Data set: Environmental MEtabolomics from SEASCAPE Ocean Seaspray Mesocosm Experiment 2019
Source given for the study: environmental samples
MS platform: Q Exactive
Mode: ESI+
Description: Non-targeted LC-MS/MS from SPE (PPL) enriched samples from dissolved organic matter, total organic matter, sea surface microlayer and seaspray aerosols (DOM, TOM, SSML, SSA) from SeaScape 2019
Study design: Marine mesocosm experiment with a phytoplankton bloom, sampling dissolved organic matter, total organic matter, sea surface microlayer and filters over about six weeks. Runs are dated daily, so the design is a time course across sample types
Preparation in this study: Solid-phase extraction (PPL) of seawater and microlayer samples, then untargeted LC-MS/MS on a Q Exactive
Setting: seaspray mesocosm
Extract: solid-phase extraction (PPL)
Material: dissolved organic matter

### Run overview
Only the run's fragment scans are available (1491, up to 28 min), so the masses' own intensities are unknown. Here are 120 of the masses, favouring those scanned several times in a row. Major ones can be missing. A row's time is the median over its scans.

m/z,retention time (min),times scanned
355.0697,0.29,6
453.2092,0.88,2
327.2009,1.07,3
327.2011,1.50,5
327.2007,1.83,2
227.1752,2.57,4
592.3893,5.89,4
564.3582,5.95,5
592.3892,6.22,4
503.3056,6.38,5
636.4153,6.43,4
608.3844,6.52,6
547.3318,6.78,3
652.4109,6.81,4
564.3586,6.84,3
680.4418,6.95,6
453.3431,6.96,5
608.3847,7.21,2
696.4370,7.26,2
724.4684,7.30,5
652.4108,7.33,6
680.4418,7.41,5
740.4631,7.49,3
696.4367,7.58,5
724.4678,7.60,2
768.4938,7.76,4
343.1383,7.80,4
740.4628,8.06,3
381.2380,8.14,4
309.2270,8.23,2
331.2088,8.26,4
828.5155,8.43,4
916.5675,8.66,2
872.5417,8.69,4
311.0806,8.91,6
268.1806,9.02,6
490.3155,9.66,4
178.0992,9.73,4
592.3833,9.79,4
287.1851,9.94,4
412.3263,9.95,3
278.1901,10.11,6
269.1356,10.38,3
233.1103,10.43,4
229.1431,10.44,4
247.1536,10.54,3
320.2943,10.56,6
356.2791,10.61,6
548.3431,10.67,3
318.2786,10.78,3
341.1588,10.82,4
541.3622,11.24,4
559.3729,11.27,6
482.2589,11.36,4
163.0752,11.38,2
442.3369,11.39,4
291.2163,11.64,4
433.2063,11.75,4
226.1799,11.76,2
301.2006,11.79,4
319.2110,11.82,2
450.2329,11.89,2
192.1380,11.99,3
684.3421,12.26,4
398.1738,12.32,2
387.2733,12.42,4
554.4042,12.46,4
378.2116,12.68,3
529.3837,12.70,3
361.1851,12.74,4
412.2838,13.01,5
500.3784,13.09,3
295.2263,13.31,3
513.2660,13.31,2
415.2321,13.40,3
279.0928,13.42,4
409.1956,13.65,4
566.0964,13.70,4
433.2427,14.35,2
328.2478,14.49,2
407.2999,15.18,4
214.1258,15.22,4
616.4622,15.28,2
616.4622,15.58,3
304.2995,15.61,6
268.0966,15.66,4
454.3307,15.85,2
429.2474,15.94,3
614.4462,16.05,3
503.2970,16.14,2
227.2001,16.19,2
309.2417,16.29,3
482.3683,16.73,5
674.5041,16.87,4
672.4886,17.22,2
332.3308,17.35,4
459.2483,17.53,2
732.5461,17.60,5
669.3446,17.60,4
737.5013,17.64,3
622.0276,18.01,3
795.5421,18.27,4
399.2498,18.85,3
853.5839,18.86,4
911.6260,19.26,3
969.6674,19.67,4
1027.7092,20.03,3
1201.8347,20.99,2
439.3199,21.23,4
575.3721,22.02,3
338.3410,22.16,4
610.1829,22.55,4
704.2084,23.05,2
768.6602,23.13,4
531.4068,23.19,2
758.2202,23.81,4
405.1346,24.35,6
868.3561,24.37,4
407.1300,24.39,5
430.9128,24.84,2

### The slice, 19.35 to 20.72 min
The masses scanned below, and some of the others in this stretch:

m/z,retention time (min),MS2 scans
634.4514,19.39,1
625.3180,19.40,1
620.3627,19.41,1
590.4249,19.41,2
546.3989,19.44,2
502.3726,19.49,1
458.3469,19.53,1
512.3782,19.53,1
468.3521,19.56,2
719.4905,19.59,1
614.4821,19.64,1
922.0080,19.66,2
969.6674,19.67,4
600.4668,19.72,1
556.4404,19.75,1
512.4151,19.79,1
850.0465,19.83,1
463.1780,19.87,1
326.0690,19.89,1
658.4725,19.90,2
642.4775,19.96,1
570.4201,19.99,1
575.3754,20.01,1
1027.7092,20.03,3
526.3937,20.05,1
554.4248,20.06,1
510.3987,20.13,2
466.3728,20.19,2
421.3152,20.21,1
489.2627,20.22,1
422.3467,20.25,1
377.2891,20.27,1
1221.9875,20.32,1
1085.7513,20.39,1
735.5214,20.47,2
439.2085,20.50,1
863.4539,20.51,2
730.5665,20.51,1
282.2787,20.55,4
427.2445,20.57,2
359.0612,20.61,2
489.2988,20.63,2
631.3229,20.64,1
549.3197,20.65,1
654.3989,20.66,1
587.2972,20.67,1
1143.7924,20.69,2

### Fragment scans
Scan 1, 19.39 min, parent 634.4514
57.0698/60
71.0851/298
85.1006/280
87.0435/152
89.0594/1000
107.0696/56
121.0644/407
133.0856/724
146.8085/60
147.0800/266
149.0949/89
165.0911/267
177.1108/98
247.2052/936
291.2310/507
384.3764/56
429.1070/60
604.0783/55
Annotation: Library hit: Nonoxynol-9; C33H60O10; [M+NH4]+; CCCCCCCCCc1ccc(OCCOCCOCCOCCOCCOCCOCCOCCOCCO)cc1. (Phenol ethers).
Annotated peaks:
  291.2310 = C19H31O2+ (piece *CCOCCOc1ccc(CCCCCCCCC)cc1)
  247.2052 = C17H27O+ (piece *CCOc1ccc(CCCCCCCCC)cc1)
  177.1108 = C8H17O4+ (piece *CCOCCOCCOCCO)
  165.0911 = C10H13O2+
  149.0949 = C10H13O+
  147.0800 = C10H11O+
  133.0856 = C6H13O3+ (piece *CCOCCOCCO)
  121.0644 = C8H9O+
  107.0696 = C4H11O3+ (piece *OCCOCCO)
  89.0594 = C4H9O2+ (piece *CCOCCO)
  87.0435 = C4H7O2+
  85.1006 = C6H13+ (piece *CCCCCC)
  71.0851 = C5H11+ (piece *CCCCC)
  57.0698 = C4H9+ (piece *CCCC)

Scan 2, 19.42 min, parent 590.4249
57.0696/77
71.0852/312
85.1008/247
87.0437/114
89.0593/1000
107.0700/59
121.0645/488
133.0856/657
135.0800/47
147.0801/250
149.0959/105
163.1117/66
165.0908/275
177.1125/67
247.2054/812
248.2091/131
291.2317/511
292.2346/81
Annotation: [M+NH4]+ of C31H56O9; a weak lead is CCCCCCCCCc1ccc(OCCOCCOCCOCCOCCOCCOCCOCCO)cc1 or something close to it. (p = 0.52).
Candidates for C31H56O9 [M+NH4]+, with the chance of each:
  CCCCCCCCCc1ccc(OCCOCCOCCOCCOCCOCCOCCOCCO)cc1, p=30%
  CCCCCCC(C)(C)c1ccc(OCCOCCOCCOCCOCCOCCOCCOCCO)cc1, p=20%
  other, p=50%
Annotated peaks:
  291.2317 = C19H31O2+
  247.2054 = C17H27O+
  165.0908 = C10H13O2+
  163.1117 = C11H15O+
  149.0959 = C10H13O+
  147.0801 = C10H11O+
  135.0800 = C9H11O+
  121.0645 = C8H9O+
  107.0700 = C4H11O3+
  87.0437 = C4H7O2+
  85.1008 = C6H13+
  71.0852 = C5H11+
  57.0696 = C4H9+

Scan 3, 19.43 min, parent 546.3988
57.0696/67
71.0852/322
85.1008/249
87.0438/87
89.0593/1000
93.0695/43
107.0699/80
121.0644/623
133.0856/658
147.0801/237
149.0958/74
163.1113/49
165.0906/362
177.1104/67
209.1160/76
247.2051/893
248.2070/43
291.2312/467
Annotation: [M+NH4]+ of C29H52O8; a weak lead is CCCCCCCCCc1ccc(OCCOCCOCCOCCOCCOCCOCCO)cc1 or something close to it. (p = 0.52). Class: Benzene and substituted derivatives.
Candidates for C29H52O8 [M+NH4]+, with the chance of each:
  CCCCCCCCCc1ccc(OCCOCCOCCOCCOCCOCCOCCO)cc1, p=21%
  CCCCCCC(C)(C)c1ccc(OCCOCCOCCOCCOCCOCCOCCO)cc1, p=18%
  other, p=61%
Annotated peaks:
  291.2312 = C19H31O2+
  247.2051 = C17H27O+
  209.1160 = C12H17O3+
  165.0906 = C10H13O2+
  163.1113 = C11H15O+
  149.0958 = C10H13O+
  147.0801 = C10H11O+
  121.0644 = C8H9O+
  107.0699 = C4H11O3+
  93.0695 = C7H9+
  87.0438 = C4H7O2+
  85.1008 = C6H13+
  71.0852 = C5H11+
  57.0696 = C4H9+

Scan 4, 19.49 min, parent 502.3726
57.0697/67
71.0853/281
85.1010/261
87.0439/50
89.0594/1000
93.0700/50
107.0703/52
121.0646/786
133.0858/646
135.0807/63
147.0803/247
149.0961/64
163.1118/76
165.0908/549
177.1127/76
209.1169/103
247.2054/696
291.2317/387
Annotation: [M+NH4]+ of C27H48O7; a weak lead is CCCCCCCCCc1ccc(OCCOCCOCCOCCOCCOCCO)cc1 or something close to it. (p = 0.52). Class: Phenol ethers.
Candidates for C27H48O7 [M+NH4]+, with the chance of each:
  CCCCCCCCCc1ccc(OCCOCCOCCOCCOCCOCCO)cc1, p=41%
  CCCCCCC(C)(C)c1ccc(OCCOCCOCCOCCOCCOCCO)cc1, p=15%
  CCCCCCCCCc1ccccc1OCCOCCOCCOCCOCCOCCO, p=5%
  other, p=39%
Annotated peaks:
  247.2054 = C17H27O+
  209.1169 = C12H17O3+
  165.0908 = C10H13O2+
  163.1118 = C11H15O+
  149.0961 = C10H13O+
  147.0803 = C10H11O+
  135.0807 = C9H11O+
  121.0646 = C8H9O+
  107.0703 = C4H11O3+
  93.0700 = C7H9+
  87.0439 = C4H7O2+
  85.1010 = C6H13+
  71.0853 = C5H11+
  57.0697 = C4H9+

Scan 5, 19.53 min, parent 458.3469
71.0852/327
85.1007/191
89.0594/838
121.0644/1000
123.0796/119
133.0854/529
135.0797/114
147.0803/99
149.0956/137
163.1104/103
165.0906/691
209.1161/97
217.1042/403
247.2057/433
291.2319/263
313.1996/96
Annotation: [M+NH4]+ of C25H44O6; a weak lead is CCCCCCCCCc1ccc(OCCOCCOCCOCCOCCO)cc1 or something close to it. (p = 0.51). Class: Benzene and substituted derivatives.
Candidates for C25H44O6 [M+NH4]+, with the chance of each:
  CCCCCCCCCc1ccc(OCCOCCOCCOCCOCCO)cc1, p=17%
  CCCCCCC(C)(C)c1ccc(OCCOCCOCCOCCOCCO)cc1, p=13%
  other, p=70%
Annotated peaks:
  313.1996 = C17H29O5+
  247.2057 = C17H27O+
  209.1161 = C12H17O3+
  165.0906 = C10H13O2+
  163.1104 = C11H15O+
  149.0956 = C10H13O+
  147.0803 = C10H11O+
  135.0797 = C9H11O+
  123.0796 = C8H11O+
  121.0644 = C8H9O+
  85.1007 = C6H13+
  71.0852 = C5H11+

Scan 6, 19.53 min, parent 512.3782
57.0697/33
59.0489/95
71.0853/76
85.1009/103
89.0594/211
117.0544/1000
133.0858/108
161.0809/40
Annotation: Likely CCCCCCCCCCOCCOCCOCCOCCOCCOCCOCC(=O)OC or a close isomer (C25H50O9, [M+NH4]+). (p = 0.73). Class: Carboxylic acids and derivatives.
Annotated peaks:
  161.0809 = C7H13O4+
  133.0858 = C6H13O3+
  117.0544 = C5H9O3+
  89.0594 = C4H9O2+
  85.1009 = C6H13+
  71.0853 = C5H11+
  59.0489 = C3H7O+

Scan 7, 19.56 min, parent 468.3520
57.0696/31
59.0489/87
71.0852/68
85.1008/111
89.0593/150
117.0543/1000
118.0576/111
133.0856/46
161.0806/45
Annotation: Likely CCCCCCCCCCOCCOCCOCCOCCOCCOCC(=O)OC or a close isomer (C23H46O8, [M+NH4]+). (p = 0.74). Class: Carboxylic acids and derivatives.
Annotated peaks:
  161.0806 = C7H13O4+
  133.0856 = C6H13O3+
  117.0543 = C5H9O3+
  89.0593 = C4H9O2+
  85.1008 = C6H13+
  71.0852 = C5H11+
  59.0489 = C3H7O+

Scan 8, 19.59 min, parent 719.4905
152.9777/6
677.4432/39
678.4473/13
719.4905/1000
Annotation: Ion formula probably C36H72NaO12+. Another ion of the same compound would help confirm this. (p = 0.78).
Annotated peaks:
  719.4905 = C36H72NaO12+ (precursor)
  677.4432 = C33H66NaO12+ (loss of C3H6)

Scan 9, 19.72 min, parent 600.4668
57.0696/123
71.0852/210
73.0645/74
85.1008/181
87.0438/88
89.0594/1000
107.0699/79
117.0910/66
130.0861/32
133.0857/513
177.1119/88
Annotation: [M+NH4]+, C30H62O10, CCCCCCCCCCCCOCCOCCOCCOCCOCCOCCOCCOCCOCCO, Polidocanol [level 2] Branching and double-bond position are not determined by this spectrum. (Organooxygen compounds).
Annotated peaks:
  177.1119 = C8H17O4+
  133.0857 = C6H13O3+
  117.0910 = C6H13O2+
  107.0699 = C4H11O3+
  89.0594 = C4H9O2+
  87.0438 = C4H7O2+
  85.1008 = C6H13+
  73.0645 = C4H9O+
  71.0852 = C5H11+
  57.0696 = C4H9+

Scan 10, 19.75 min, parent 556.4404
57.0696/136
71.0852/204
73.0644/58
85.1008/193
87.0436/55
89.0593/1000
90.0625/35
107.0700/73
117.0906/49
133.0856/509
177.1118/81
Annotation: [M+NH4]+ of C28H58O9; a weak lead is Octaethylene glycol monododecyl ether, CCCCCCCCCCCCOCCOCCOCCOCCOCCOCCOCCOCCO or something close to it. (p = 0.54). Class: Organooxygen compounds.
Annotated peaks:
  177.1118 = C8H17O4+
  133.0856 = C6H13O3+
  117.0906 = C6H13O2+
  107.0700 = C4H11O3+
  89.0593 = C4H9O2+
  87.0436 = C4H7O2+
  85.1008 = C6H13+
  73.0644 = C4H9O+
  71.0852 = C5H11+
  57.0696 = C4H9+

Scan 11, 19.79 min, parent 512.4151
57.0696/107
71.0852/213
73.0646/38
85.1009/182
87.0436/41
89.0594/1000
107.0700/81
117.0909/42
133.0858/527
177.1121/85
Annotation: Ion C26H58NO8+, likely [M+NH4]+ of C26H54O8; structure open. (p = 0.97). Class: Organooxygen compounds.
Candidates for C26H54O8 [M+NH4]+, with the chance of each:
  Dodecylheptaglycol, CCCCCCCCCCCCOCCOCCOCCOCCOCCOCCOCCO, p=53%
  other, p=47%
Annotated peaks:
  177.1121 = C8H17O4+
  133.0858 = C6H13O3+
  117.0909 = C6H13O2+
  107.0700 = C4H11O3+
  89.0594 = C4H9O2+
  87.0436 = C4H7O2+
  85.1009 = C6H13+
  71.0852 = C5H11+
  57.0696 = C4H9+

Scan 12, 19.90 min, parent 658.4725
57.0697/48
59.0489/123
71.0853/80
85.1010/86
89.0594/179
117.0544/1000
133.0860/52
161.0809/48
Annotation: Ion C32H68NO12+, likely [M+NH4]+ of C32H64O12; structure open. (p = 0.99). Class: Carboxylic acids and derivatives.
Candidates for C32H64O12 [M+NH4]+, with the chance of each:
  CCCCCCCCCCCOCCOCCOCCOCCOCCOCCOCCOCCOCCOCC(=O)OC (in silico), p=21%
  other, p=79%
Annotated peaks:
  161.0809 = C7H13O4+
  133.0860 = C6H13O3+
  117.0544 = C5H9O3+
  89.0594 = C4H9O2+
  85.1010 = C6H13+
  71.0853 = C5H11+
  59.0489 = C3H7O+
  57.0697 = C4H9+

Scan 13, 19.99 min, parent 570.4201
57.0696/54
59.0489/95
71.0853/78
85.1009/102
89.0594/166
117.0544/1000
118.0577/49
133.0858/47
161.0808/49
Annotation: Ion C28H60NO10+, likely [M+NH4]+ of C28H56O10; structure open. (p = 0.99). Class: Carboxylic acids and derivatives.
Candidates for C28H56O10 [M+NH4]+, with the chance of each:
  CCCCCCCCCCCOCCOCCOCCOCCOCCOCCOCCOCC(=O)OC (in silico), p=19%
  CCCCCCCCCCOCCOCCOCCOCCOCCOCCOCCOCCC(=O)OC, p=6%
  other, p=75%
Annotated peaks:
  161.0808 = C7H13O4+
  133.0858 = C6H13O3+
  117.0544 = C5H9O3+
  89.0594 = C4H9O2+
  85.1009 = C6H13+
  71.0853 = C5H11+
  59.0489 = C3H7O+
  57.0696 = C4H9+

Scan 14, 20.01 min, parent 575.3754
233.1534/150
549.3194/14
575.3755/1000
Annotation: Comes out with scan 13, and the two masses fit one molecule, C28H56O10, as [M+NH4]+ there and [M+Na]+ here. So this ion is probably C28H56NaO10+.
Annotated peaks:
  575.3755 = C28H56NaO10+ (precursor)
  233.1534 = C15H21O2+

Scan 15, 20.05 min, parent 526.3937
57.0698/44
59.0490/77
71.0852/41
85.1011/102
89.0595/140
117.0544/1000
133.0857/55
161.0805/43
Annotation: Ion C26H56NO9+, likely [M+NH4]+ of C26H52O9; structure open. (p = 0.99). Class: Carboxylic acids and derivatives.
Candidates for C26H52O9 [M+NH4]+, with the chance of each:
  CCCCCCCCCCCOCCOCCOCCOCCOCCOCCOCC(=O)OC (in silico), p=22%
  other, p=78%
Annotated peaks:
  161.0805 = C7H13O4+
  133.0857 = C6H13O3+
  117.0544 = C5H9O3+
  89.0595 = C4H9O2+
  85.1011 = C6H13+
  71.0852 = C5H11+
  59.0490 = C3H7O+
  57.0698 = C4H9+

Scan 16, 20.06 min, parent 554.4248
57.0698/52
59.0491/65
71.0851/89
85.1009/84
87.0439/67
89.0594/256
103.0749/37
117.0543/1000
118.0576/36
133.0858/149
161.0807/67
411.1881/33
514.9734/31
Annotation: [M+NH4]+ of C28H56O9; a weak lead is CCCCCCCCCCCCCOCCOCCOCCOCCOCCOCCOCC(=O)OC or something close to it. (p = 0.51). Class: Carboxylic acids and derivatives.
Candidates for C28H56O9 [M+NH4]+, with the chance of each:
  CCCCCCCCCCCCCOCCOCCOCCOCCOCCOCCOCC(=O)OC, p=41%
  CCCCCCCCCCCCOCCOCCOCCOCCOCCOCCOCCC(=O)OC, p=5%
  other, p=54%
Annotated peaks:
  161.0807 = C7H13O4+
  133.0858 = C6H13O3+
  117.0543 = C5H9O3+
  89.0594 = C4H9O2+
  87.0439 = C4H7O2+
  85.1009 = C6H13+
  71.0851 = C5H11+
  59.0491 = C3H7O+
  57.0698 = C4H9+

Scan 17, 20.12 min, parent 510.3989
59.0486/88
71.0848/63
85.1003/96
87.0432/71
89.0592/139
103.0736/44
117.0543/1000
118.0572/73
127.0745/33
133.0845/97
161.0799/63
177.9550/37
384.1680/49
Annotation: Ion C26H56NO8+, likely [M+NH4]+ of C26H52O8; structure open. (p = 0.97).
Candidates for C26H52O8 [M+NH4]+, with the chance of each:
  CCCCCCCCCCCCCOCCOCCOCCOCCOCCOCC(=O)OC, p=49%
  CCCCCCCCCCCCOCCOCCOCCOCCOCCOCCC(=O)OC, p=13%
  CCCCCCCCCCCCCOCCOCCOCCOCCOCCOCCC(=O)O, p=5%
  other, p=33%
Annotated peaks:
  161.0799 = C7H13O4+
  117.0543 = C5H9O3+
  89.0592 = C4H9O2+
  87.0432 = C4H7O2+
  85.1003 = C6H13+
  71.0848 = C5H11+
  59.0486 = C3H7O+

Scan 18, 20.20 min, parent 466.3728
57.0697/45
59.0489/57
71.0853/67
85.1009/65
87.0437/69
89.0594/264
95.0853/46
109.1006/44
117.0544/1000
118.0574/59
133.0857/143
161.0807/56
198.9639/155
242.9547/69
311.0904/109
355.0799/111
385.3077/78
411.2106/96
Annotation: Likely CCCCCCCCCCCCCOCCOCCOCCOCCOCC(=O)OC or a close isomer (C24H48O7, [M+NH4]+). (p = 0.71). Class: Carboxylic acids and derivatives.
Annotated peaks:
  161.0807 = C7H13O4+
  117.0544 = C5H9O3+
  109.1006 = C8H13+
  95.0853 = C7H11+
  87.0437 = C4H7O2+
  85.1009 = C6H13+
  71.0853 = C5H11+
  59.0489 = C3H7O+
  57.0697 = C4H9+

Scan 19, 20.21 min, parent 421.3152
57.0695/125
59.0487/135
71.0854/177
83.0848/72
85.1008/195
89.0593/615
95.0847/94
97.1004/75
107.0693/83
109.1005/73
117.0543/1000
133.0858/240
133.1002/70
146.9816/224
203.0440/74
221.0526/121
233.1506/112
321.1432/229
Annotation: Ion C22H45O7+, likely [M+H]+ of C22H44O7; structure open. (p = 0.85).
Candidates for C22H44O7 [M+H]+, with the chance of each:
  CCCCCCCCCCCOCCOCCOCCOCCOCC(=O)OC (in silico), p=10%
  other, p=90%
Annotated peaks:
  133.1002 = C10H13+
  133.0858 = C6H13O3+
  117.0543 = C5H9O3+
  109.1005 = C8H13+
  107.0693 = C4H11O3+
  97.1004 = C7H13+
  95.0847 = C7H11+
  89.0593 = C4H9O2+
  85.1008 = C6H13+
  83.0848 = C6H11+
  71.0854 = C5H11+
  59.0487 = C3H7O+
  57.0695 = C4H9+

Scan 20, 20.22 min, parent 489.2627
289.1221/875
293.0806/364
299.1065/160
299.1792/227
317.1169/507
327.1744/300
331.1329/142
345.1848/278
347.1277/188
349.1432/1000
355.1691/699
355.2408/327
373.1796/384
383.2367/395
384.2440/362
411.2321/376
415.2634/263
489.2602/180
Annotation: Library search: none. Ranked ion formulas (unconfirmed): C31H37O5+ 0.85. If C31H37O5+: assigned product ions: 415.2634 C29H35O2+, 411.2321 C29H31O2+, 383.2367 C28H31O+, 373.1796 C25H25O3+, 355.2408 C27H31+, 355.1691 C25H23O2+, 349.1432 C22H21O4+, 347.1277 C22H19O4+, 345.1848 C24H25O2+, 331.1329 C22H19O3+, 327.1744 C24H23O+, 317.1169 C21H17O3+, 299.1792 C23H23+, 299.1065 C21H15O2+, 293.0806 C18H13O4+, 289.1221 C20H17O2+.

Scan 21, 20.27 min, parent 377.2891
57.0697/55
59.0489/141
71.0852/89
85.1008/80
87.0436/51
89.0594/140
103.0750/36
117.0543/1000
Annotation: Ion C20H41O6+, likely [M+H]+ of C20H40O6; structure open. (p = 0.99). Class: Carboxylic acids and derivatives.
Candidates for C20H40O6 [M+H]+, with the chance of each:
  CCCCCCCCCCCOCCOCCOCCOCC(=O)OC (in silico), p=15%
  other, p=85%
Annotated peaks:
  117.0543 = C5H9O3+
  89.0594 = C4H9O2+
  87.0436 = C4H7O2+
  85.1008 = C6H13+
  71.0852 = C5H11+
  59.0489 = C3H7O+
  57.0697 = C4H9+

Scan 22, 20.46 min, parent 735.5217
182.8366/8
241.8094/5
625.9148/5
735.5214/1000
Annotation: Ion formula probably C37H76NaO12+. Another ion of the same compound would help confirm this.

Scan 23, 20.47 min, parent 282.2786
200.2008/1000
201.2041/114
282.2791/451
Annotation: Ion C18H36NO+, likely [M+H]+ of C18H35NO; structure open. (p = 0.99).
Candidates for C18H35NO [M+H]+, with the chance of each:
  N-cyclohexyldodecanamide, CCCCCCCCCCCC(=O)NC1CCCCC1, p=46%
  other, p=54%
Annotated peaks:
  282.2791 = C18H36NO+ (precursor)
  200.2008 = C12H26NO+ (loss of C6H10)

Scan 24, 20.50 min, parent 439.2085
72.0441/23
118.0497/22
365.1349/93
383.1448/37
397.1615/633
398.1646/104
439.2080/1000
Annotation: Ion formula probably C24H32NaO6+. (p = 0.51).
Annotated peaks:
  439.2080 = C24H32NaO6+ (precursor)
  397.1615 = C21H26NaO6+ (loss of C3H6)
  383.1448 = C20H24NaO6+ (loss of C4H8)
  365.1349 = C20H22NaO5+ (loss of C4H10O)

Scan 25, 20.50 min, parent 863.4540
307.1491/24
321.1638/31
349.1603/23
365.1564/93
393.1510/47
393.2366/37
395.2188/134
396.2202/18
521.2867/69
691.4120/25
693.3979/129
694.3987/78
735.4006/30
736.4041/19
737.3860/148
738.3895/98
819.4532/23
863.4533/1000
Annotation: Ion C47H68NaO13+, likely [M+Na]+ of C47H68O13; structure open. Another ion of the same compound would help confirm this. (p = 0.87).
Annotated peaks:
  863.4533 = C47H68NaO13+ (precursor)
  693.3979 = C41H57O9+
  521.2867 = C30H42NaO6+
  395.2188 = C23H32NaO4+
  393.1510 = C18H26NaO8+
  365.1564 = C17H26NaO7+
  349.1603 = C17H26NaO6+
  321.1638 = C25H21+

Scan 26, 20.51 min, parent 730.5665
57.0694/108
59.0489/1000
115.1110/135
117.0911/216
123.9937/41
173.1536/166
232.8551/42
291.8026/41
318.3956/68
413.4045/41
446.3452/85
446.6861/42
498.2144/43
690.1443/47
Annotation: Ion C37H80NO12+, likely [M+NH4]+ of C37H76O12; structure open. (p = 0.86). Class: Organooxygen compounds.
Candidates for C37H76O12 [M+NH4]+, with the chance of each:
  CCCCOCC(C)OCC(C)OCC(C)OCC(C)OCC(C)OCC(C)OCC(C)OCC(C)OCC(C)OCC(C)OCC(C)O, p=35%
  CCCCOC(C)COC(C)COC(C)COC(C)COC(C)COC(C)COC(C)COC(C)COC(C)COC(C)COC(C)CO, p=20%
  CCCCOCCCOCCCOCCCOCCCOCCCOCCCOCCCOCCCOCCCOCCCOCCCO, p=3%
  other, p=42%
Annotated peaks:
  173.1536 = C10H21O2+
  117.0911 = C6H13O2+
  115.1110 = C7H15O+
  59.0489 = C3H7O+
  57.0694 = C4H9+

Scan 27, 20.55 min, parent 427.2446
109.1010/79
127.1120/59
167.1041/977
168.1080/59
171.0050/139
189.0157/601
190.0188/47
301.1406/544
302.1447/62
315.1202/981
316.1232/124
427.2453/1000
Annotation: Ion C24H36NaO5+, likely [M+Na]+ of C24H36O5; structure open. (p = 0.98). Class: Benzene and substituted derivatives.
Candidates for C24H36O5 [M+Na]+, with the chance of each:
  CCCCC(CC)COC(=O)c1ccccc1C(=O)OCC(CC)CCC(C)=O (in silico), p=8%
  2-O-octanoyl 1-O-octyl benzene-1,2-dicarboxylate, CCCCCCCCOC(=O)c1ccccc1C(=O)OC(=O)CCCCCCC, p=5%
  other, p=87%
Annotated peaks:
  427.2453 = C24H36NaO5+ (precursor)
  315.1202 = C16H20NaO5+
  301.1406 = C16H22NaO4+
  189.0157 = C8H6NaO4+
  167.1041 = C8H16NaO2+
  127.1120 = C8H15O+
  109.1010 = C8H13+

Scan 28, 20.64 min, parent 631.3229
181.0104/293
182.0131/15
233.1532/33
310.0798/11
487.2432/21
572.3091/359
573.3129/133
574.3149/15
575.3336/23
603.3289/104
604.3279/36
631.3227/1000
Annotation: Ion formula probably C36H48NaO8+. (p = 0.51).
Annotated peaks:
  631.3227 = C36H48NaO8+ (precursor)
  603.3289 = C35H48NaO7+ (loss of CO)
  575.3336 = C34H48NaO6+ (loss of C2O2)
  572.3091 = C34H45NaO6+•
  487.2432 = C29H36NaO5+
  233.1532 = C15H21O2+
  181.0104 = C6H6NaO5+

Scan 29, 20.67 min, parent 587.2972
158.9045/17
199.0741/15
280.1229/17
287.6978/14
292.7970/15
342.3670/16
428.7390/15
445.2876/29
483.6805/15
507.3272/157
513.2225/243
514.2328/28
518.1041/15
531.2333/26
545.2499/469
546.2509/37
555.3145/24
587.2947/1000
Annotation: Ion formula probably C34H44NaO7+. This scan alone may not settle the call. (p = 0.72).
Annotated peaks:
  587.2947 = C34H44NaO7+ (precursor)
  545.2499 = C31H38NaO7+ (loss of C3H6)
  531.2333 = C30H36NaO7+ (loss of C4H8)
  513.2225 = C30H34NaO6+ (loss of C4H10O)

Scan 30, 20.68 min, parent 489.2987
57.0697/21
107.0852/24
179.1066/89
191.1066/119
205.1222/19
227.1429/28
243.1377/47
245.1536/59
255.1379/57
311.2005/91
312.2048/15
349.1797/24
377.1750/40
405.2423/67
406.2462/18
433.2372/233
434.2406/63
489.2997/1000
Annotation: Ion formula probably C32H41O4+. (p = 0.67).
Annotated peaks:
  489.2997 = C32H41O4+ (precursor)
  433.2372 = C28H33O4+ (loss of C4H8)
  405.2423 = C27H33O3+ (loss of C5H8O)
  349.1797 = C23H25O3+
  311.2005 = C21H27O2+
  255.1379 = C17H19O2+
  245.1536 = C16H21O2+
  243.1377 = C16H19O2+
  227.1429 = C16H19O+
  205.1222 = C13H17O2+
  191.1066 = C12H15O2+
  179.1066 = C11H15O2+
  107.0852 = C8H11+
  57.0697 = C4H9+

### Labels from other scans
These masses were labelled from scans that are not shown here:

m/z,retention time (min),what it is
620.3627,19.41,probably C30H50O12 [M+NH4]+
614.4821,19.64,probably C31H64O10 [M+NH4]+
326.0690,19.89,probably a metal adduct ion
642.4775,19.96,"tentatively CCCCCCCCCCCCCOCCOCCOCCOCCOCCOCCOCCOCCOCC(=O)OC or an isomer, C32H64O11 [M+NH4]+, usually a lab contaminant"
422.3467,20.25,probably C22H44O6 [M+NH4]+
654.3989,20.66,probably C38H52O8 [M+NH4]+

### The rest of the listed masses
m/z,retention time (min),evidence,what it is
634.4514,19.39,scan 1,"putatively Nonoxynol-9, C33H60O10 [M+NH4]+, usually a lab contaminant"
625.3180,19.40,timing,probably [M+Na]+ of the molecule that gives 620.3627 (C30H50O12)
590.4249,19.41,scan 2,"tentatively CCCCCCCCCc1ccc(OCCOCCOCCOCCOCCOCCOCCOCCO)cc1 or an isomer, C31H56O9 [M+NH4]+, usually a lab contaminant"
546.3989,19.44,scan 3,"tentatively CCCCCCCCCc1ccc(OCCOCCOCCOCCOCCOCCOCCO)cc1 or an isomer, C29H52O8 [M+NH4]+, usually a lab contaminant"
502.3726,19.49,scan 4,"tentatively CCCCCCCCCc1ccc(OCCOCCOCCOCCOCCOCCO)cc1 or an isomer, C27H48O7 [M+NH4]+, usually a lab contaminant"
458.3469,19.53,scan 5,"tentatively CCCCCCCCCc1ccc(OCCOCCOCCOCCOCCO)cc1 or an isomer, C25H44O6 [M+NH4]+, usually a lab contaminant"
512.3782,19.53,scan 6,"likely CCCCCCCCCCOCCOCCOCCOCCOCCOCCOCC(=O)OC or an isomer, C25H50O9 [M+NH4]+, usually a lab contaminant"
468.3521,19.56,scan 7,"likely CCCCCCCCCCOCCOCCOCCOCCOCCOCC(=O)OC or an isomer, C23H46O8 [M+NH4]+, usually a lab contaminant"
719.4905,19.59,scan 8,tentatively C36H72NaO12+
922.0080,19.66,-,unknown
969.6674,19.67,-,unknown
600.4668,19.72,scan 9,"putatively Polidocanol or an isomer, C30H62O10 [M+NH4]+, usually a lab contaminant"
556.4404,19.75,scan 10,"tentatively Octaethylene glycol monododecyl ether or an isomer, C28H58O9 [M+NH4]+, usually a lab contaminant"
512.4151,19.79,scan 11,"probably C26H54O8 [M+NH4]+, in a PEG-type series, so probably a contaminant"
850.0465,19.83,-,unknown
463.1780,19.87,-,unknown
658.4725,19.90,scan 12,probably C32H64O12 [M+NH4]+
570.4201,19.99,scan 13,probably C28H56O10 [M+NH4]+
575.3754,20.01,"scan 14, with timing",probably [M+Na]+ of the molecule that gives 570.4201 (C28H56O10)
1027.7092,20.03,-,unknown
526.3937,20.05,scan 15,probably C26H52O9 [M+NH4]+
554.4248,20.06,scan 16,"tentatively CCCCCCCCCCCCCOCCOCCOCCOCCOCCOCCOCC(=O)OC or an isomer, C28H56O9 [M+NH4]+, usually a lab contaminant"
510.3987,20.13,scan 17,probably C26H52O8 [M+NH4]+
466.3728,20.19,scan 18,"likely CCCCCCCCCCCCCOCCOCCOCCOCCOCC(=O)OC or an isomer, C24H48O7 [M+NH4]+, usually a lab contaminant"
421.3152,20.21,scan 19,probably C22H44O7 [M+H]+
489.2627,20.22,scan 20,unknown
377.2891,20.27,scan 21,probably C20H40O6 [M+H]+
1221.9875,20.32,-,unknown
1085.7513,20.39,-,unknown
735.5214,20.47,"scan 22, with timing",probably [M+Na]+ of the molecule that gives 730.5665 (C37H76O12)
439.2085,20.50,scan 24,tentatively C24H32NaO6+
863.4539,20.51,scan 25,probably C47H68O13 [M+Na]+
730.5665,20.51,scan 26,probably C37H76O12 [M+NH4]+
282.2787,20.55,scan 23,probably C18H35NO [M+H]+
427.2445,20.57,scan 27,probably C24H36O5 [M+Na]+
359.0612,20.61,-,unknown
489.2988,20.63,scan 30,tentatively C32H41O4+
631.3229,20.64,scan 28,tentatively C36H48NaO8+
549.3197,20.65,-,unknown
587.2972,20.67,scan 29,tentatively C34H44NaO7+
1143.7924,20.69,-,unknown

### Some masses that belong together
- At 19.41 min, 2 masses probably come from one molecule, C30H50O12: 620.3627 [M+NH4]+ and 625.3180 [M+Na]+.
- At 19.99 min, 2 masses probably come from one molecule, C28H56O10: 570.4201 [M+NH4]+ and 575.3754 [M+Na]+.
- At 20.51 min, 2 masses probably come from one molecule, C37H76O12: 730.5665 [M+NH4]+ and 735.5214 [M+Na]+.